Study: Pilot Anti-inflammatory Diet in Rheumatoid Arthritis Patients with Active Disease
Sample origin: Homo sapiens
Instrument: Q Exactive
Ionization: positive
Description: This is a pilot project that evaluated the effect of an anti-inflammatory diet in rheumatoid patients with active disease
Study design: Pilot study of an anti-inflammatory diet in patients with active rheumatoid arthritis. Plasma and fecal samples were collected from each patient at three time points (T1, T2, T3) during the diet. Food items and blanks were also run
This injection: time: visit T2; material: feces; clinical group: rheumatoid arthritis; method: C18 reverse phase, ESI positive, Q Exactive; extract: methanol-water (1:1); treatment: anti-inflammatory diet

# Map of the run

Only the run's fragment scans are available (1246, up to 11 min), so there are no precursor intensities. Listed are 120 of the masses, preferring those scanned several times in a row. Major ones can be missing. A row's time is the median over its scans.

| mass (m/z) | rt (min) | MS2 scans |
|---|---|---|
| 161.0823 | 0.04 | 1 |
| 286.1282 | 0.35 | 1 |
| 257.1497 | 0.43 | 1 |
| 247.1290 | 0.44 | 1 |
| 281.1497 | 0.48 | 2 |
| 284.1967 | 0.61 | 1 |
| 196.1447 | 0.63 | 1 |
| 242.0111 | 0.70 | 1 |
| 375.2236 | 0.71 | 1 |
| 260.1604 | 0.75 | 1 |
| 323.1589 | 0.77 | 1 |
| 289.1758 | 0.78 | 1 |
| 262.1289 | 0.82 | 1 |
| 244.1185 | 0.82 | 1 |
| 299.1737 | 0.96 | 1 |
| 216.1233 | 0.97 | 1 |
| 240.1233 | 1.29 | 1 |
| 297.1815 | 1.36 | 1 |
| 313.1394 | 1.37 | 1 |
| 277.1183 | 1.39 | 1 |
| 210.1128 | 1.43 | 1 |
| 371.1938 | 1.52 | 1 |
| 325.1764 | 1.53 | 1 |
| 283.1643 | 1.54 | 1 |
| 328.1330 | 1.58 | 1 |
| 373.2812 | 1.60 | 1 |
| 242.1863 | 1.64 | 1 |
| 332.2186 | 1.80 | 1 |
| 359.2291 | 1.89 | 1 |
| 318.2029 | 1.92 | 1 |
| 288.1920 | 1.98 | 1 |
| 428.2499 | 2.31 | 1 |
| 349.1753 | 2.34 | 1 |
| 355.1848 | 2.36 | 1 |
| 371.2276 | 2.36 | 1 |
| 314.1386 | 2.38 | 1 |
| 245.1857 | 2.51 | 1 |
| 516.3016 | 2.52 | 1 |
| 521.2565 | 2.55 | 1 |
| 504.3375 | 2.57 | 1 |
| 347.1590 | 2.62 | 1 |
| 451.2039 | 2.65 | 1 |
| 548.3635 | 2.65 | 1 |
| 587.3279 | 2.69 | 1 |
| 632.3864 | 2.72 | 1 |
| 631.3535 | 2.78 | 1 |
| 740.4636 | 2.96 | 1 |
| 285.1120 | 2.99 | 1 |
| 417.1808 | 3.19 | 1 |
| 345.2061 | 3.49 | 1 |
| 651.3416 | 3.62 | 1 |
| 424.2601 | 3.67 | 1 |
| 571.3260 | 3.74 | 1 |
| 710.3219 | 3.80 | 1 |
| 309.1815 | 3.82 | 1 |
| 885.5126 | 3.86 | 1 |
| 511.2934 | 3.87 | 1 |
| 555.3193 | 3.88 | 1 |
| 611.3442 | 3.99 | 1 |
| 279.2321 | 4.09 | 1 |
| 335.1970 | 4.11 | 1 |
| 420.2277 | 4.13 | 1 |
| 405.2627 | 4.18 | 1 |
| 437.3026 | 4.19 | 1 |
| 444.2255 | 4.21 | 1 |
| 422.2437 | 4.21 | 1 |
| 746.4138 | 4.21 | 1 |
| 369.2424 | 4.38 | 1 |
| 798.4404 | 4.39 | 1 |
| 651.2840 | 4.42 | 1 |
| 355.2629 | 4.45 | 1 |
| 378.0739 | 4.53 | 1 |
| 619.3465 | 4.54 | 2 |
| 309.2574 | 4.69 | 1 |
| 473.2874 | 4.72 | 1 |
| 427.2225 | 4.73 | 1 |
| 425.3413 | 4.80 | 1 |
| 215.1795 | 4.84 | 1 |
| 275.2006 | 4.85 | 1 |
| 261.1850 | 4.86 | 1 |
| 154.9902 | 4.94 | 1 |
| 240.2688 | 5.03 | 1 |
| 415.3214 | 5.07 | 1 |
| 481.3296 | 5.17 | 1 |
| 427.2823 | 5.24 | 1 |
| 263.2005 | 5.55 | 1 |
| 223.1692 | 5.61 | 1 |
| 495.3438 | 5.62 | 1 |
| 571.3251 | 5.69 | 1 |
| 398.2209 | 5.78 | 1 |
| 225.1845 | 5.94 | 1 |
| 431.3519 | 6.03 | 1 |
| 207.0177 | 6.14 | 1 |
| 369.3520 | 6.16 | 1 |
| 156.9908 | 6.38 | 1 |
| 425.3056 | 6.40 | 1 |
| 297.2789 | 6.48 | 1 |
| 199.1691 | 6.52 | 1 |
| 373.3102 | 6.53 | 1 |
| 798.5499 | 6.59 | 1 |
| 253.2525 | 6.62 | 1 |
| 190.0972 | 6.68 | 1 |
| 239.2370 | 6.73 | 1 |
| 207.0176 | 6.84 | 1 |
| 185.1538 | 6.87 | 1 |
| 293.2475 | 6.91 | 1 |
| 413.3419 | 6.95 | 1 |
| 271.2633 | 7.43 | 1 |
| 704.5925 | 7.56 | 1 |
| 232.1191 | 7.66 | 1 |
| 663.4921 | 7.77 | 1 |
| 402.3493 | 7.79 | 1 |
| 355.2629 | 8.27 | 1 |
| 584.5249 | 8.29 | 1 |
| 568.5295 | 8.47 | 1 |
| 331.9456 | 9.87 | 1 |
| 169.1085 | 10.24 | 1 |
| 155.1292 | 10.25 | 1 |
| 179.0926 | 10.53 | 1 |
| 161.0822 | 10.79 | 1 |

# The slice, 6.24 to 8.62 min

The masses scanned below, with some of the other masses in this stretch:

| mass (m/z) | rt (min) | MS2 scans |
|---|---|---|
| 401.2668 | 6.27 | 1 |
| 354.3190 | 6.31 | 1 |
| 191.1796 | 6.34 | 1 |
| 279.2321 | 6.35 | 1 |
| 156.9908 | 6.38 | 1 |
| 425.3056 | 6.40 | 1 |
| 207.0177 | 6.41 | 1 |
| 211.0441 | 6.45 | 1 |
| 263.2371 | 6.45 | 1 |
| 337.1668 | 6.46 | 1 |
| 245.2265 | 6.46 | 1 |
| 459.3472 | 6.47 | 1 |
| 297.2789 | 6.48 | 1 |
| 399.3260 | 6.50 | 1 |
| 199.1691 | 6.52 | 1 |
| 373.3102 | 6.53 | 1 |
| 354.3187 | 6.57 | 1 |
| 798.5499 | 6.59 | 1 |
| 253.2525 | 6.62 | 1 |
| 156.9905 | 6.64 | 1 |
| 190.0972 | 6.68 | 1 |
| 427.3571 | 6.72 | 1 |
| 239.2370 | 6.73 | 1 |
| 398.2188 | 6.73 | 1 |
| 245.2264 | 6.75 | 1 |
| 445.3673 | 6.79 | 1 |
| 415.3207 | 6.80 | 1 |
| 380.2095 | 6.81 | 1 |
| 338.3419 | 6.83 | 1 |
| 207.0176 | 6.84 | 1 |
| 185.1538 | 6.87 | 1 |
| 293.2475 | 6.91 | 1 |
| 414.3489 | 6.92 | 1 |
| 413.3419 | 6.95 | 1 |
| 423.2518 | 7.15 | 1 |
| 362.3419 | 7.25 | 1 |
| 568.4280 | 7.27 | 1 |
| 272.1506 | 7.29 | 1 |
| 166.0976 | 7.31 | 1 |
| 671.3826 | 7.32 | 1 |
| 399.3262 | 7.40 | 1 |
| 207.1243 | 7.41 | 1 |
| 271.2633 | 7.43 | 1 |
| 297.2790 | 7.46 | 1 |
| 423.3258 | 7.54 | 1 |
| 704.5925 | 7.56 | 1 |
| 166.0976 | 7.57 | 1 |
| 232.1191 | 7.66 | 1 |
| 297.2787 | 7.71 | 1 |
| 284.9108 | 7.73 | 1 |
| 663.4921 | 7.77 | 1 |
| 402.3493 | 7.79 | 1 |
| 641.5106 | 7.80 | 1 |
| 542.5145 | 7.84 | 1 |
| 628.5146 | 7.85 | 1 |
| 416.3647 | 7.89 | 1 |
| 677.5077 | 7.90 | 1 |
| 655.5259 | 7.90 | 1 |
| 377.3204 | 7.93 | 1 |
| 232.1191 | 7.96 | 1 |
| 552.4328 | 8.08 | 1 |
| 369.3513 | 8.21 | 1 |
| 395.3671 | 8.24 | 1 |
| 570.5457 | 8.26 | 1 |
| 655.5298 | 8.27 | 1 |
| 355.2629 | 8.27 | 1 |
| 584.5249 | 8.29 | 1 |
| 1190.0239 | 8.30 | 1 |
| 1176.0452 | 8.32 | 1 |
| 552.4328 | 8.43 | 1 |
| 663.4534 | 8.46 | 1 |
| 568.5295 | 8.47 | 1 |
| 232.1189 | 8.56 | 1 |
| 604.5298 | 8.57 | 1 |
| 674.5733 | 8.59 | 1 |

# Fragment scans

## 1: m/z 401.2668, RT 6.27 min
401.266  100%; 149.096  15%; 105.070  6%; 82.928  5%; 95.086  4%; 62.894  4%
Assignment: Ion C23H38NaO4+, likely [M+Na]+ of C23H38O4; structure open. This ion alone may not settle the call. (p = 0.73).
Peaks: 95.086 = C7H11+; 105.070 = C8H9+; 149.096 = C10H13O+; 401.266 = C23H38NaO4+ precursor

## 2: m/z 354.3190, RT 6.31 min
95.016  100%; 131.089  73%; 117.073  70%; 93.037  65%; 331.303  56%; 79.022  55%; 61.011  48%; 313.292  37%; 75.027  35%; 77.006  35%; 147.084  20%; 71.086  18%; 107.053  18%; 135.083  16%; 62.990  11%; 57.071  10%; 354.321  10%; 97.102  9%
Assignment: Fragments with one fitting formula: 97.102 C7H13+, 71.086 C5H11+. Formula: undetermined. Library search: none.

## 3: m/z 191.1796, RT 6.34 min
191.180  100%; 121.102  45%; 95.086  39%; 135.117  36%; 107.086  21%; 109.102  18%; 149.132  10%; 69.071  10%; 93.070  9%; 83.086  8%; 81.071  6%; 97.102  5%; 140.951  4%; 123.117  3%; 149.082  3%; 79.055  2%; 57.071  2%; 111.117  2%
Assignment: Ion formula C14H23+; adduct and structure open. (p = 1.00).
Peaks: 57.071 = C4H9+; 69.071 = C5H9+; 79.055 = C6H7+; 81.071 = C6H9+; 83.086 = C6H11+; 93.070 = C7H9+ (loss of C7H14); 95.086 = C7H11+ (loss of C7H12); 97.102 = C7H13+ (loss of C7H10); 107.086 = C8H11+ (loss of C6H12); 109.102 = C8H13+ (loss of C6H10); 111.117 = C8H15+ (loss of C6H8); 121.102 = C9H13+ (loss of C5H10); 123.117 = C9H15+ (loss of C5H8); 135.117 = C10H15+ (loss of C4H8); 149.132 = C11H17+ (loss of C3H6); 191.180 = C14H23+ precursor

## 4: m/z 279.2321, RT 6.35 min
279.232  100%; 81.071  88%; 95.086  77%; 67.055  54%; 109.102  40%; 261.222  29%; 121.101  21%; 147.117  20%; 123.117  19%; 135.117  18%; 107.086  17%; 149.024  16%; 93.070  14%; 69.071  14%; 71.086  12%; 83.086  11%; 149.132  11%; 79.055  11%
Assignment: Ion formula C18H31O2+; adduct and structure open. (p = 1.00). Likely class: Fatty Acyls.
Peaks: 67.055 = C5H7+; 69.071 = C5H9+; 71.086 = C5H11+; 79.055 = C6H7+; 81.071 = C6H9+; 83.086 = C6H11+; 93.070 = C7H9+; 95.086 = C7H11+; 107.086 = C8H11+; 109.102 = C8H13+; 121.101 = C9H13+; 123.117 = C9H15+; 135.117 = C10H15+; 147.117 = C11H15+; 149.132 = C11H17+; 261.222 = C18H29O+ (loss of H2O); 279.232 = C18H31O2+ precursor

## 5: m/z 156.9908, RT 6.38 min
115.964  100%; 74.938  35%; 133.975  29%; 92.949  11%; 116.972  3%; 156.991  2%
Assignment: Likely inorganic or metal-containing ion. (p = 0.80)

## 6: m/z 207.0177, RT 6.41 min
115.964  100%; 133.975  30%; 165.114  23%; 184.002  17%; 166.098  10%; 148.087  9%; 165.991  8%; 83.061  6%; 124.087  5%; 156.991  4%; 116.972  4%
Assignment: Fragments with one fitting formula: 83.061 C4H7N2+. Formula: undetermined. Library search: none.

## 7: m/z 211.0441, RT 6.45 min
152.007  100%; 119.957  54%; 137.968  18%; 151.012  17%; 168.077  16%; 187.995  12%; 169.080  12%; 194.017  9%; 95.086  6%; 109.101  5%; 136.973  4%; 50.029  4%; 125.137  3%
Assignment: Formula candidates: C6H16BrN2O+, score 0.11. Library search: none.

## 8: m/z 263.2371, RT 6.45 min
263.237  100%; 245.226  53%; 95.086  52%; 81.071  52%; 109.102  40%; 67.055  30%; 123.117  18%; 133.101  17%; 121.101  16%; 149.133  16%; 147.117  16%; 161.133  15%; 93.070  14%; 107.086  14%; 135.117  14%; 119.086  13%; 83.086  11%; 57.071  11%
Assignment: Ion formula C18H31O+; adduct and structure open. (p = 1.00). Likely class: Fatty Acyls.
Peaks: 57.071 = C4H9+; 67.055 = C5H7+; 81.071 = C6H9+; 83.086 = C6H11+; 93.070 = C7H9+; 95.086 = C7H11+; 107.086 = C8H11+; 109.102 = C8H13+; 119.086 = C9H11+; 121.101 = C9H13+; 123.117 = C9H15+; 133.101 = C10H13+; 135.117 = C10H15+; 147.117 = C11H15+; 149.133 = C11H17+; 161.133 = C12H17+; 245.226 = C18H29+ (loss of H2O); 263.237 = C18H31O+ precursor

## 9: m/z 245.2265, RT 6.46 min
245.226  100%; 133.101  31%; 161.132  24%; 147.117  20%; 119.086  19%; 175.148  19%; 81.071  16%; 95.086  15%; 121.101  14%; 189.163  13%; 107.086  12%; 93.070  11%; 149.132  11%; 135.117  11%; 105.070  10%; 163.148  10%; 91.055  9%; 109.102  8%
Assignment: Ion formula C18H29+; adduct and structure open. Possibly formed in the source. (p = 1.00).
Peaks: 81.071 = C6H9+; 91.055 = C7H7+; 93.070 = C7H9+; 95.086 = C7H11+; 105.070 = C8H9+; 107.086 = C8H11+; 109.102 = C8H13+; 119.086 = C9H11+; 121.101 = C9H13+; 133.101 = C10H13+; 135.117 = C10H15+; 147.117 = C11H15+ (loss of C7H14); 149.132 = C11H17+ (loss of C7H12); 161.132 = C12H17+ (loss of C6H12); 163.148 = C12H19+ (loss of C6H10); 175.148 = C13H19+ (loss of C5H10); 245.226 = C18H29+ precursor

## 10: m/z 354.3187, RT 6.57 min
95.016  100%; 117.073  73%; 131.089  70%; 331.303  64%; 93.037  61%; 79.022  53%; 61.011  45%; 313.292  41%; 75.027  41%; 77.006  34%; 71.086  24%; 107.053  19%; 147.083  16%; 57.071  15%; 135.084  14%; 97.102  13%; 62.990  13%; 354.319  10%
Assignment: Fragments with one fitting formula: 97.102 C7H13+. Formula: undetermined. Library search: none.

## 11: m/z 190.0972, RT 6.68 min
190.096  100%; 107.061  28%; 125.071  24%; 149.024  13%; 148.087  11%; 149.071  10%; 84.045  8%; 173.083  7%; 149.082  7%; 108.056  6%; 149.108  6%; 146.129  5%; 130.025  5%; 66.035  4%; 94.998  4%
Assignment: Mass differences fit C2H2O to 148.087. Fragments with one fitting formula: 149.082 C7H9N4+, 125.071 C6H9N2O+, 108.056 C5H6N3+, 107.061 C6H7N2+. Formula: undetermined. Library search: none.

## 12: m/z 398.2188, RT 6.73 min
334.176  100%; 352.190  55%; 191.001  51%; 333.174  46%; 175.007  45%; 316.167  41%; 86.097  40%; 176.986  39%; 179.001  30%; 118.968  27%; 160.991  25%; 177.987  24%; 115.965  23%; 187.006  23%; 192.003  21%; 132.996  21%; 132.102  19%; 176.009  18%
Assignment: Fragments with one fitting formula: 132.102 C6H14NO2+, 86.097 C5H12N+. Formula: undetermined. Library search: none.

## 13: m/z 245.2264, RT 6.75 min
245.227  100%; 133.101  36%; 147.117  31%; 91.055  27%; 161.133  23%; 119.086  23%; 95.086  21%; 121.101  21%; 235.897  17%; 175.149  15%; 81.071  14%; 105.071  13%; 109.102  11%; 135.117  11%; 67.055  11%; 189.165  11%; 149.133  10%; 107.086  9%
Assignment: Ion formula C18H29+; adduct and structure open. (p = 1.00).
Peaks: 67.055 = C5H7+; 81.071 = C6H9+; 91.055 = C7H7+; 95.086 = C7H11+; 105.071 = C8H9+; 107.086 = C8H11+; 109.102 = C8H13+; 119.086 = C9H11+; 121.101 = C9H13+; 133.101 = C10H13+; 135.117 = C10H15+; 147.117 = C11H15+ (loss of C7H14); 149.133 = C11H17+ (loss of C7H12); 161.133 = C12H17+ (loss of C6H12); 175.149 = C13H19+ (loss of C5H10); 189.165 = C14H21+ (loss of C4H8); 245.227 = C18H29+ precursor

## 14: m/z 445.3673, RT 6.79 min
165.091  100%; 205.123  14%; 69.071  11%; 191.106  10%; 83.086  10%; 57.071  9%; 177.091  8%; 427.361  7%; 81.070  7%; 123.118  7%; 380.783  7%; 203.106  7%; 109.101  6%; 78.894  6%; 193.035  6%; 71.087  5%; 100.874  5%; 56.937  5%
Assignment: Ion C29H49O3+, likely [M+H]+ of C29H48O3; structure open. (p = 0.71). Likely class: Prenol lipids.
Peaks: 57.071 = C4H9+; 69.071 = C5H9+; 71.087 = C5H11+; 81.070 = C6H9+; 83.086 = C6H11+; 109.101 = C8H13+; 123.118 = C9H15+; 165.091 = C10H13O2+; 177.091 = C11H13O2+; 203.106 = C13H15O2+; 205.123 = C13H17O2+
Possible structures for C29H48O3 [M+H]+ (probability): Cc1c(C)c2c(c(C)c1O)CC(=O)C(C)(CCCC(C)CCCC(C)CCCC(C)C)O2 0.13; Cc1c(C)c2c(c(C)c1O)CCC(C)(CCCC(C)CCCC(C)CCCC1(C)CO1)O2 (in silico) 0.03; not listed 0.84

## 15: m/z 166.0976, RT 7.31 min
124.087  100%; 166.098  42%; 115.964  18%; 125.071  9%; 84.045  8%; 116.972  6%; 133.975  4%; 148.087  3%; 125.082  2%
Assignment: Ion C8H12N3O+, likely [M+H]+ of C8H11N3O; structure open. (p = 0.96).
Peaks: 84.045 = C4H6NO+ (loss of C4H6N2); 124.087 = C6H10N3+ (loss of C2H2O); 125.071 = C6H9N2O+ (loss of C2H3N); 166.098 = C8H12N3O+ precursor
Possible structures for C8H11N3O [M+H]+ (probability): N-(4,6-dimethylpyrimidin-2-yl)acetamide, CC(=O)Nc1nc(C)cc(C)n1 0.05; N-(2,5-dimethylpyrimidin-4-yl)acetamide, CC(=O)Nc1nc(C)ncc1C (in silico) 0.05; not listed 0.90

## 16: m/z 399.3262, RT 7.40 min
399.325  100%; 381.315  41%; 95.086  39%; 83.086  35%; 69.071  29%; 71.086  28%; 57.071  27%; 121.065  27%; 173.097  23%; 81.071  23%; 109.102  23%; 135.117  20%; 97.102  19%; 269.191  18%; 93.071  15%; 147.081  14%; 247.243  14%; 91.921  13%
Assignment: Ion formula C27H43O2+; adduct and structure open. (p = 0.99).
Peaks: 57.071 = C4H9+; 69.071 = C5H9+; 71.086 = C5H11+; 81.071 = C6H9+; 83.086 = C6H11+; 93.071 = C7H9+; 95.086 = C7H11+; 97.102 = C7H13+; 109.102 = C8H13+; 121.065 = C8H9O+; 135.117 = C10H15+; 147.081 = C10H11O+; 173.097 = C12H13O+; 247.243 = C18H31+; 269.191 = C19H25O+; 381.315 = C27H41O+ (loss of H2O); 399.325 = C27H43O2+ precursor
Possible structures for C27H42O2 [M+H]+ (probability): CC(CCCC(C)(C)O)C1CCC2C3CC=C4CC(=O)C=CC4(C)C3CCC12C 0.24; CC(C)CCCC(C)C1CCC2C3CC(=O)C4CC(=O)C=CC4(C)C3CCC12C 0.11; CC(C)CCCC(C)C1CCC2C3CCC45OC4C(=O)C=CC5(C)C3CCC12C 0.09; CC(C)CCCC(C)C1CCC2C3C=CC4=CC(=O)CC(O)C4(C)C3CCC12C 0.05; not listed 0.51

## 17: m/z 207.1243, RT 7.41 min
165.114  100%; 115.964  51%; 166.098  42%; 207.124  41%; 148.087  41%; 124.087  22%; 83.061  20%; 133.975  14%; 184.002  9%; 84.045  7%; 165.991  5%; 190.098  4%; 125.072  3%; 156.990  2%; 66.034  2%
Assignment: Ion formula C10H15N4O+; adduct and structure open. (p = 0.95).
Peaks: 83.061 = C4H7N2+; 84.045 = C4H6NO+; 124.087 = C6H10N3+ (loss of C4H5NO); 148.087 = C8H10N3+ (loss of C2H5NO); 165.114 = C8H13N4+ (loss of C2H2O); 166.098 = C8H12N3O+ (loss of C2H3N); 207.124 = C10H15N4O+ precursor

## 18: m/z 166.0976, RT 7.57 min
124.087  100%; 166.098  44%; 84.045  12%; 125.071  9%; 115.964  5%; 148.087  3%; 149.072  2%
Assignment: Ion C8H12N3O+, likely [M+H]+ of C8H11N3O; structure open. (p = 0.97).
Peaks: 84.045 = C4H6NO+ (loss of C4H6N2); 124.087 = C6H10N3+ (loss of C2H2O); 125.071 = C6H9N2O+ (loss of C2H3N); 166.098 = C8H12N3O+ precursor
Possible structures for C8H11N3O [M+H]+ (probability): N-(4,6-dimethylpyrimidin-2-yl)acetamide, CC(=O)Nc1nc(C)cc(C)n1 0.05; N-(2,5-dimethylpyrimidin-4-yl)acetamide, CC(=O)Nc1nc(C)ncc1C (in silico) 0.05; not listed 0.90

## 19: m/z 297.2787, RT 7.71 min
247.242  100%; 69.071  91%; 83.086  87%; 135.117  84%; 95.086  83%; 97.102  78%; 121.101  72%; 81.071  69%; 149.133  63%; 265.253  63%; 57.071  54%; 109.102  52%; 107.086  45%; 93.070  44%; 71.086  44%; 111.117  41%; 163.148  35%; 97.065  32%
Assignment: Tentatively the lipid FA 18:1 methyl ester (C19H36O2, [M+H]+). (p = 0.65).
Peaks: 57.071 = C4H9+; 69.071 = C5H9+; 71.086 = C5H11+; 81.071 = C6H9+; 83.086 = C6H11+; 93.070 = C7H9+; 95.086 = C7H11+; 97.065 = C6H9O+; 97.102 = C7H13+; 107.086 = C8H11+; 109.102 = C8H13+; 111.117 = C8H15+; 121.101 = C9H13+; 135.117 = C10H15+; 149.133 = C11H17+; 163.148 = C12H19+; 247.242 = C18H31+; 265.253 = C18H33O+ (loss of CH4O)

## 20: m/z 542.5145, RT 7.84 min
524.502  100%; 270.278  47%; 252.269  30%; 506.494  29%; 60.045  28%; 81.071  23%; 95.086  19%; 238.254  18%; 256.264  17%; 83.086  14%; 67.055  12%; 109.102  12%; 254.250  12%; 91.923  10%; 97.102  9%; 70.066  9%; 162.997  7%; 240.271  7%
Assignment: Ion formula C33H68NO4+; adduct and structure open. (p = 1.00). Likely class: Sphingolipids.
Peaks: 60.045 = C2H6NO+; 67.055 = C5H7+; 70.066 = C4H8N+; 81.071 = C6H9+; 83.086 = C6H11+; 95.086 = C7H11+; 97.102 = C7H13+; 109.102 = C8H13+; 238.254 = C16H32N+; 252.269 = C17H34N+; 256.264 = C16H34NO+; 506.494 = C33H64NO2+ (loss of 2 H2O)

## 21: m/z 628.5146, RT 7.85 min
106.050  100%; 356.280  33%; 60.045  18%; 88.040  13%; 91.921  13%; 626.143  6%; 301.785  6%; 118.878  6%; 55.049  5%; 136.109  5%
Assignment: Formula candidates: C36H70NO7+, score 0.60. Assuming C36H70NO7+: fragments: 356.280 C20H38NO4+, 106.050 C3H8NO3+, 88.040 C3H6NO2+, 60.045 C2H6NO+. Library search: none.

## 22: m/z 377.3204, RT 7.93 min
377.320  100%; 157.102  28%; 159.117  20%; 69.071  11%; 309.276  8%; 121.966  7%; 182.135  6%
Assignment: Best ion formula, uncertain: C28H41+. (p = 0.79).
Peaks: 69.071 = C5H9+; 157.102 = C12H13+; 159.117 = C12H15+; 377.320 = C28H41+ precursor
Possible structures for C28H44O2 [M+H-2H2O]+ (probability): CC(C)C(C)C=CC(C)C1CCC2C3=CC=C4CC(O)C(O)CC4(C)C3CCC21C 0.05; CC1=C(C=CC2=CCCC3(C)C2CCC3C(C)C=CC(C)C(C)C)CC(O)CC1O 0.05; not listed 0.90

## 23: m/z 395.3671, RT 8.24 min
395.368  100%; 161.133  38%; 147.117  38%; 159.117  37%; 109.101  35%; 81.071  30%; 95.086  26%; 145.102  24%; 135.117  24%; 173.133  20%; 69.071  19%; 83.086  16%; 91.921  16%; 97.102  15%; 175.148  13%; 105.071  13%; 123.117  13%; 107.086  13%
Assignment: Ion C29H47+, likely [M+H-2H2O]+ of C29H50O2; structure open. (p = 0.82).
Peaks: 69.071 = C5H9+; 81.071 = C6H9+; 83.086 = C6H11+; 95.086 = C7H11+; 97.102 = C7H13+; 105.071 = C8H9+; 107.086 = C8H11+; 109.101 = C8H13+; 123.117 = C9H15+; 135.117 = C10H15+; 145.102 = C11H13+; 147.117 = C11H15+; 159.117 = C12H15+; 161.133 = C12H17+; 173.133 = C13H17+; 175.148 = C13H19+; 395.368 = C29H47+ precursor

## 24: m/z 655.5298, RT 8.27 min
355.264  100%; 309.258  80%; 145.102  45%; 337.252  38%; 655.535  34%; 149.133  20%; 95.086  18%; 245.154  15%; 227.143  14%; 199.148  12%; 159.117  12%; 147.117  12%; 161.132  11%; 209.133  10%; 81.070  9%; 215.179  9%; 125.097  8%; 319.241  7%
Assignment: Ion C42H71O5+, likely [M+H]+ of C42H70O5; structure open. (p = 0.84). Likely class: Steroids and steroid derivatives.
Peaks: 81.070 = C6H9+; 95.086 = C7H11+; 125.097 = C8H13O+; 145.102 = C11H13+; 147.117 = C11H15+; 149.133 = C11H17+; 159.117 = C12H15+; 161.132 = C12H17+; 209.133 = C16H17+; 227.143 = C16H19O+; 245.154 = C16H21O2+; 309.258 = C23H33+; 337.252 = C24H33O+; 355.264 = C24H35O2+; 655.535 = C42H71O5+ precursor
Possible structures for C42H70O5 [M+H]+ (probability): 12-keto lithocholic acid-oleic acid, CCCCCCCCC=CCCCCCCCC(=O)OC1CCC2(C)C(CCC3C2CC(=O)C2(C)C(C(C)CCC(=O)O)CCC32)C1 (in silico) 0.15; not listed 0.85

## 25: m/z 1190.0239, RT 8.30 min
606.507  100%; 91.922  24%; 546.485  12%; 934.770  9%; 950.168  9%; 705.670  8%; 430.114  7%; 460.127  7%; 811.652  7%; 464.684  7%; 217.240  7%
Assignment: Ion formula C70H138N2NaO10+; adduct and structure open. This ion alone may not settle the call. Some main peaks are unassigned, so the spectrum may be mixed.

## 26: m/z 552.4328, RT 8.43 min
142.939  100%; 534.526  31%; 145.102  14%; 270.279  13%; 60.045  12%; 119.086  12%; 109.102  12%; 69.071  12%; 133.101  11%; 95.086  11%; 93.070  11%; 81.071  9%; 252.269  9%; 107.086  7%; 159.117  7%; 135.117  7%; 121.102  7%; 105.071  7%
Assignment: Fragments with one fitting formula: 159.117 C12H15+, 145.102 C11H13+, 135.117 C10H15+, 133.101 C10H13+, 121.102 C9H13+, 119.086 C9H11+, 109.102 C8H13+, 107.086 C8H11+, 105.071 C8H9+, 95.086 C7H11+, 93.070 C7H9+, 81.071 C6H9+, 69.071 C5H9+, 60.045 C2H6NO+. Formula: undetermined. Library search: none.

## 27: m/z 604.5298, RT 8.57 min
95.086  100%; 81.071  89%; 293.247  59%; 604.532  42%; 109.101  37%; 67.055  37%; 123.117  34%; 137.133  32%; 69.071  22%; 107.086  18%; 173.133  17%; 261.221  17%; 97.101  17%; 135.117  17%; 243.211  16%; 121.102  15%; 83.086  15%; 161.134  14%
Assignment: Ion C38H70NO4+, likely [M+NH4]+ of C38H66O4; structure open. (p = 0.95). Likely class: Fatty Acyls.
Peaks: 67.055 = C5H7+; 69.071 = C5H9+; 81.071 = C6H9+; 83.086 = C6H11+; 95.086 = C7H11+; 97.101 = C7H13+; 107.086 = C8H11+; 109.101 = C8H13+; 121.102 = C9H13+; 123.117 = C9H15+; 135.117 = C10H15+; 137.133 = C10H17+; 161.134 = C12H17+; 173.133 = C13H17+; 243.211 = C18H27+; 261.221 = C18H29O+; 604.532 = C38H70NO4+ precursor
Possible structures for C38H66O4 [M+NH4]+ (probability): CCC=CCC=CCC=CCCCCCCCC(=O)OC(C=CCCCCCCCC)CCCCCCCCC(=O)O 0.05; CCCCCCC=CCC=CCCCCCCCC(=O)OC(C=CCC=CCCCCCC)CCCCCCC(=O)O 0.04; CCCCCC=CCC=CCCCCCCCC(=O)OCCOC(=O)CCCCCCCC=CCC=CCCCCC 0.04; CCCCCC(C=CC=CCCCCCCCC(=O)OC)C(C=CC=CCCCCCCCC(=O)OC)CCCCC (in silico) 0.04; not listed 0.83

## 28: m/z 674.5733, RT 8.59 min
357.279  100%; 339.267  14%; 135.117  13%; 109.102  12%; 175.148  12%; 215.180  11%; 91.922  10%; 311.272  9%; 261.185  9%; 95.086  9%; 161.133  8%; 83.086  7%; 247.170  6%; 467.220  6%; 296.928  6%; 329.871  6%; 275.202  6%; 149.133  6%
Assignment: Ion C42H76NO5+, likely [M+NH4]+ of C42H72O5; structure open. (p = 0.88). Likely class: Steroids and steroid derivatives.
Peaks: 83.086 = C6H11+; 95.086 = C7H11+; 109.102 = C8H13+; 135.117 = C10H15+; 149.133 = C11H17+; 161.133 = C12H17+; 175.148 = C13H19+; 215.180 = C16H23+; 247.170 = C16H23O2+; 261.185 = C17H25O2+; 275.202 = C18H27O2+; 357.279 = C24H37O2+
Possible structures for C42H72O5 [M+NH4]+ (probability): CCCCCCCCC=CCCCCCCCC(=O)OC1CC2CC(O)CCC2(C)C2CCC3(C)C(C(C)CCC(=O)O)CCC3C12 0.16; CCCCCCCCC=CCCCCCCCC(=O)OC1CCC2(C)C(C1)CC(O)C1C2CCC2(C)C(C(C)CCC(=O)O)CCC12 (in silico) 0.06; not listed 0.78

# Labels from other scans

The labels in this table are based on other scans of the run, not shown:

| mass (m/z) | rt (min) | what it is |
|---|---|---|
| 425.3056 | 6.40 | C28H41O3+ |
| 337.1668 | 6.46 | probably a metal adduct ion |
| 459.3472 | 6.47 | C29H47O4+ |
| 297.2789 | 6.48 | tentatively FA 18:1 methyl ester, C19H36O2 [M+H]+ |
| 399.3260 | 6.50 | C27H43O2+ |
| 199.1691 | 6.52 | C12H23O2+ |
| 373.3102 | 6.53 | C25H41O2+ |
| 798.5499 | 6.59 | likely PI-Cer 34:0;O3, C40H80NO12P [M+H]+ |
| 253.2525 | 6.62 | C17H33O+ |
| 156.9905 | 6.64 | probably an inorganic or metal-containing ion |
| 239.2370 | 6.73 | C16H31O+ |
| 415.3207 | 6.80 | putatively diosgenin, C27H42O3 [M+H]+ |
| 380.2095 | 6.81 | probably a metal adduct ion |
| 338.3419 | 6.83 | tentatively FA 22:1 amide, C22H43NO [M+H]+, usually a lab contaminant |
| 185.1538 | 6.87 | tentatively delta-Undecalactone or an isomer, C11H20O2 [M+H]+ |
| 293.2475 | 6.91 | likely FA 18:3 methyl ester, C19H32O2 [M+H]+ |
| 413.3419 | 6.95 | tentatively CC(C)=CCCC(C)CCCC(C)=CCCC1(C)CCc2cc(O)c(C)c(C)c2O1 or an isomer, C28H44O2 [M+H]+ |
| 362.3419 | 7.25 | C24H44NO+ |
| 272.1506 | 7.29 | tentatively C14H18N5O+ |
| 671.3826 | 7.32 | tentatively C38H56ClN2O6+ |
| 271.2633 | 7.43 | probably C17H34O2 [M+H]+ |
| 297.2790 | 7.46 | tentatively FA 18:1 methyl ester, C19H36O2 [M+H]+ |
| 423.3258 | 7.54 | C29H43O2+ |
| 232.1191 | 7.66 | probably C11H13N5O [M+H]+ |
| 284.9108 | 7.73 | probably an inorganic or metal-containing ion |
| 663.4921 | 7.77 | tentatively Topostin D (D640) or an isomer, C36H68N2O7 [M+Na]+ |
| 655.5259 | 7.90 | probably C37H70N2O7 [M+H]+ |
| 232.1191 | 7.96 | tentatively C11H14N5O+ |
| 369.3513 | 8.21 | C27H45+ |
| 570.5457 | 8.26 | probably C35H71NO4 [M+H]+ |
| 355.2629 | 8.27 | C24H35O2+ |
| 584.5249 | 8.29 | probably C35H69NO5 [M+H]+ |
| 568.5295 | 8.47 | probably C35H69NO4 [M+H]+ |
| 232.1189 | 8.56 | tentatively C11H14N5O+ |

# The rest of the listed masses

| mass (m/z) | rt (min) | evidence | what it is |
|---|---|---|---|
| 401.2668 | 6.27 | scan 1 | probably C23H38O4 [M+Na]+ |
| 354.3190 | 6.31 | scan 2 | unknown |
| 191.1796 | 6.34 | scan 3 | C14H23+ |
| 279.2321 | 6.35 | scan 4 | C18H31O2+ |
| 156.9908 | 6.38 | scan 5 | probably an inorganic or metal-containing ion |
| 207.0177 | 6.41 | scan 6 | unknown |
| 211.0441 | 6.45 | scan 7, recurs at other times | unknown (perhaps background, or a peak's tail) |
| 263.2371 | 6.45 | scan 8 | C18H31O+ |
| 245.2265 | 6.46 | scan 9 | C18H29+ |
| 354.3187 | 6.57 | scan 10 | unknown |
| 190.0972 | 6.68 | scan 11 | unknown |
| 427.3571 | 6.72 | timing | probably [M+H-H2O]+ of the molecule that gives 445.3673 (C29H48O3) |
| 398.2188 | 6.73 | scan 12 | unknown |
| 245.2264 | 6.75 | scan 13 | C18H29+ |
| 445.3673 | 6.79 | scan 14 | probably C29H48O3 [M+H]+ |
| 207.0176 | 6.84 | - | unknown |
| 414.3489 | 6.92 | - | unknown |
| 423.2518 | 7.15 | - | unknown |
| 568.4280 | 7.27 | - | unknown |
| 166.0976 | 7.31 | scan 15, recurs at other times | probably C8H11N3O [M+H]+ (perhaps background, or a peak's tail) |
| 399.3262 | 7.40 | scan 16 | C27H43O2+ |
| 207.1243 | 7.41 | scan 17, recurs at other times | C10H15N4O+ (perhaps background, or a peak's tail) |
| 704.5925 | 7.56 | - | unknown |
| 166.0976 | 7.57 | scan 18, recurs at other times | probably C8H11N3O [M+H]+ (perhaps background, or a peak's tail) |
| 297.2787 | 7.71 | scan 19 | tentatively FA 18:1 methyl ester, C19H36O2 [M+H]+ |
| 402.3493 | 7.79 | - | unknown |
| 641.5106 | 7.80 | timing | probably [M+H]+ of the molecule that gives 663.4921 (tentatively Topostin D (D640) or an isomer) |
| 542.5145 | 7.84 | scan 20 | C33H68NO4+ |
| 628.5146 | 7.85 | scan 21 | unknown |
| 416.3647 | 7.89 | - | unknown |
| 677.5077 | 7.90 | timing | probably [M+Na]+ of the molecule that gives 655.5259 (C37H70N2O7) |
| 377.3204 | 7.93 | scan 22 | tentatively C28H41+ |
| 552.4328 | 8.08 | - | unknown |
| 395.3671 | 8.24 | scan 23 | probably C29H50O2 [M+H-2H2O]+ |
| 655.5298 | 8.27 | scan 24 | probably C42H70O5 [M+H]+ |
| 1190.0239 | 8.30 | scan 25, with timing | probably [2M+Na]+ of the molecule that gives 584.5249 (C35H69NO5) |
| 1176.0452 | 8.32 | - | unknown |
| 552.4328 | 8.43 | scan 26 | unknown |
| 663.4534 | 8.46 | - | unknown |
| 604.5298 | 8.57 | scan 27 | probably C38H66O4 [M+NH4]+ |
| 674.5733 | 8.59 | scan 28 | probably C42H72O5 [M+NH4]+ |

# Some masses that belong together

- At 6.79 min, 2 masses probably come from one molecule, C29H48O3: 445.3673 [M+H]+ and 427.3571 [M+H-H2O]+.
- At 7.77 min, 2 masses probably come from one molecule, tentatively Topostin D (D640) or an isomer (C36H68N2O7): 663.4921 [M+Na]+ and 641.5106 [M+H]+.
- At 7.90 min, 2 masses probably come from one molecule, C37H70N2O7: 655.5259 [M+H]+ and 677.5077 [M+Na]+.
- At 8.29 min, 2 masses probably come from one molecule, C35H69NO5: 584.5249 [M+H]+ and 1190.0239 [2M+Na]+.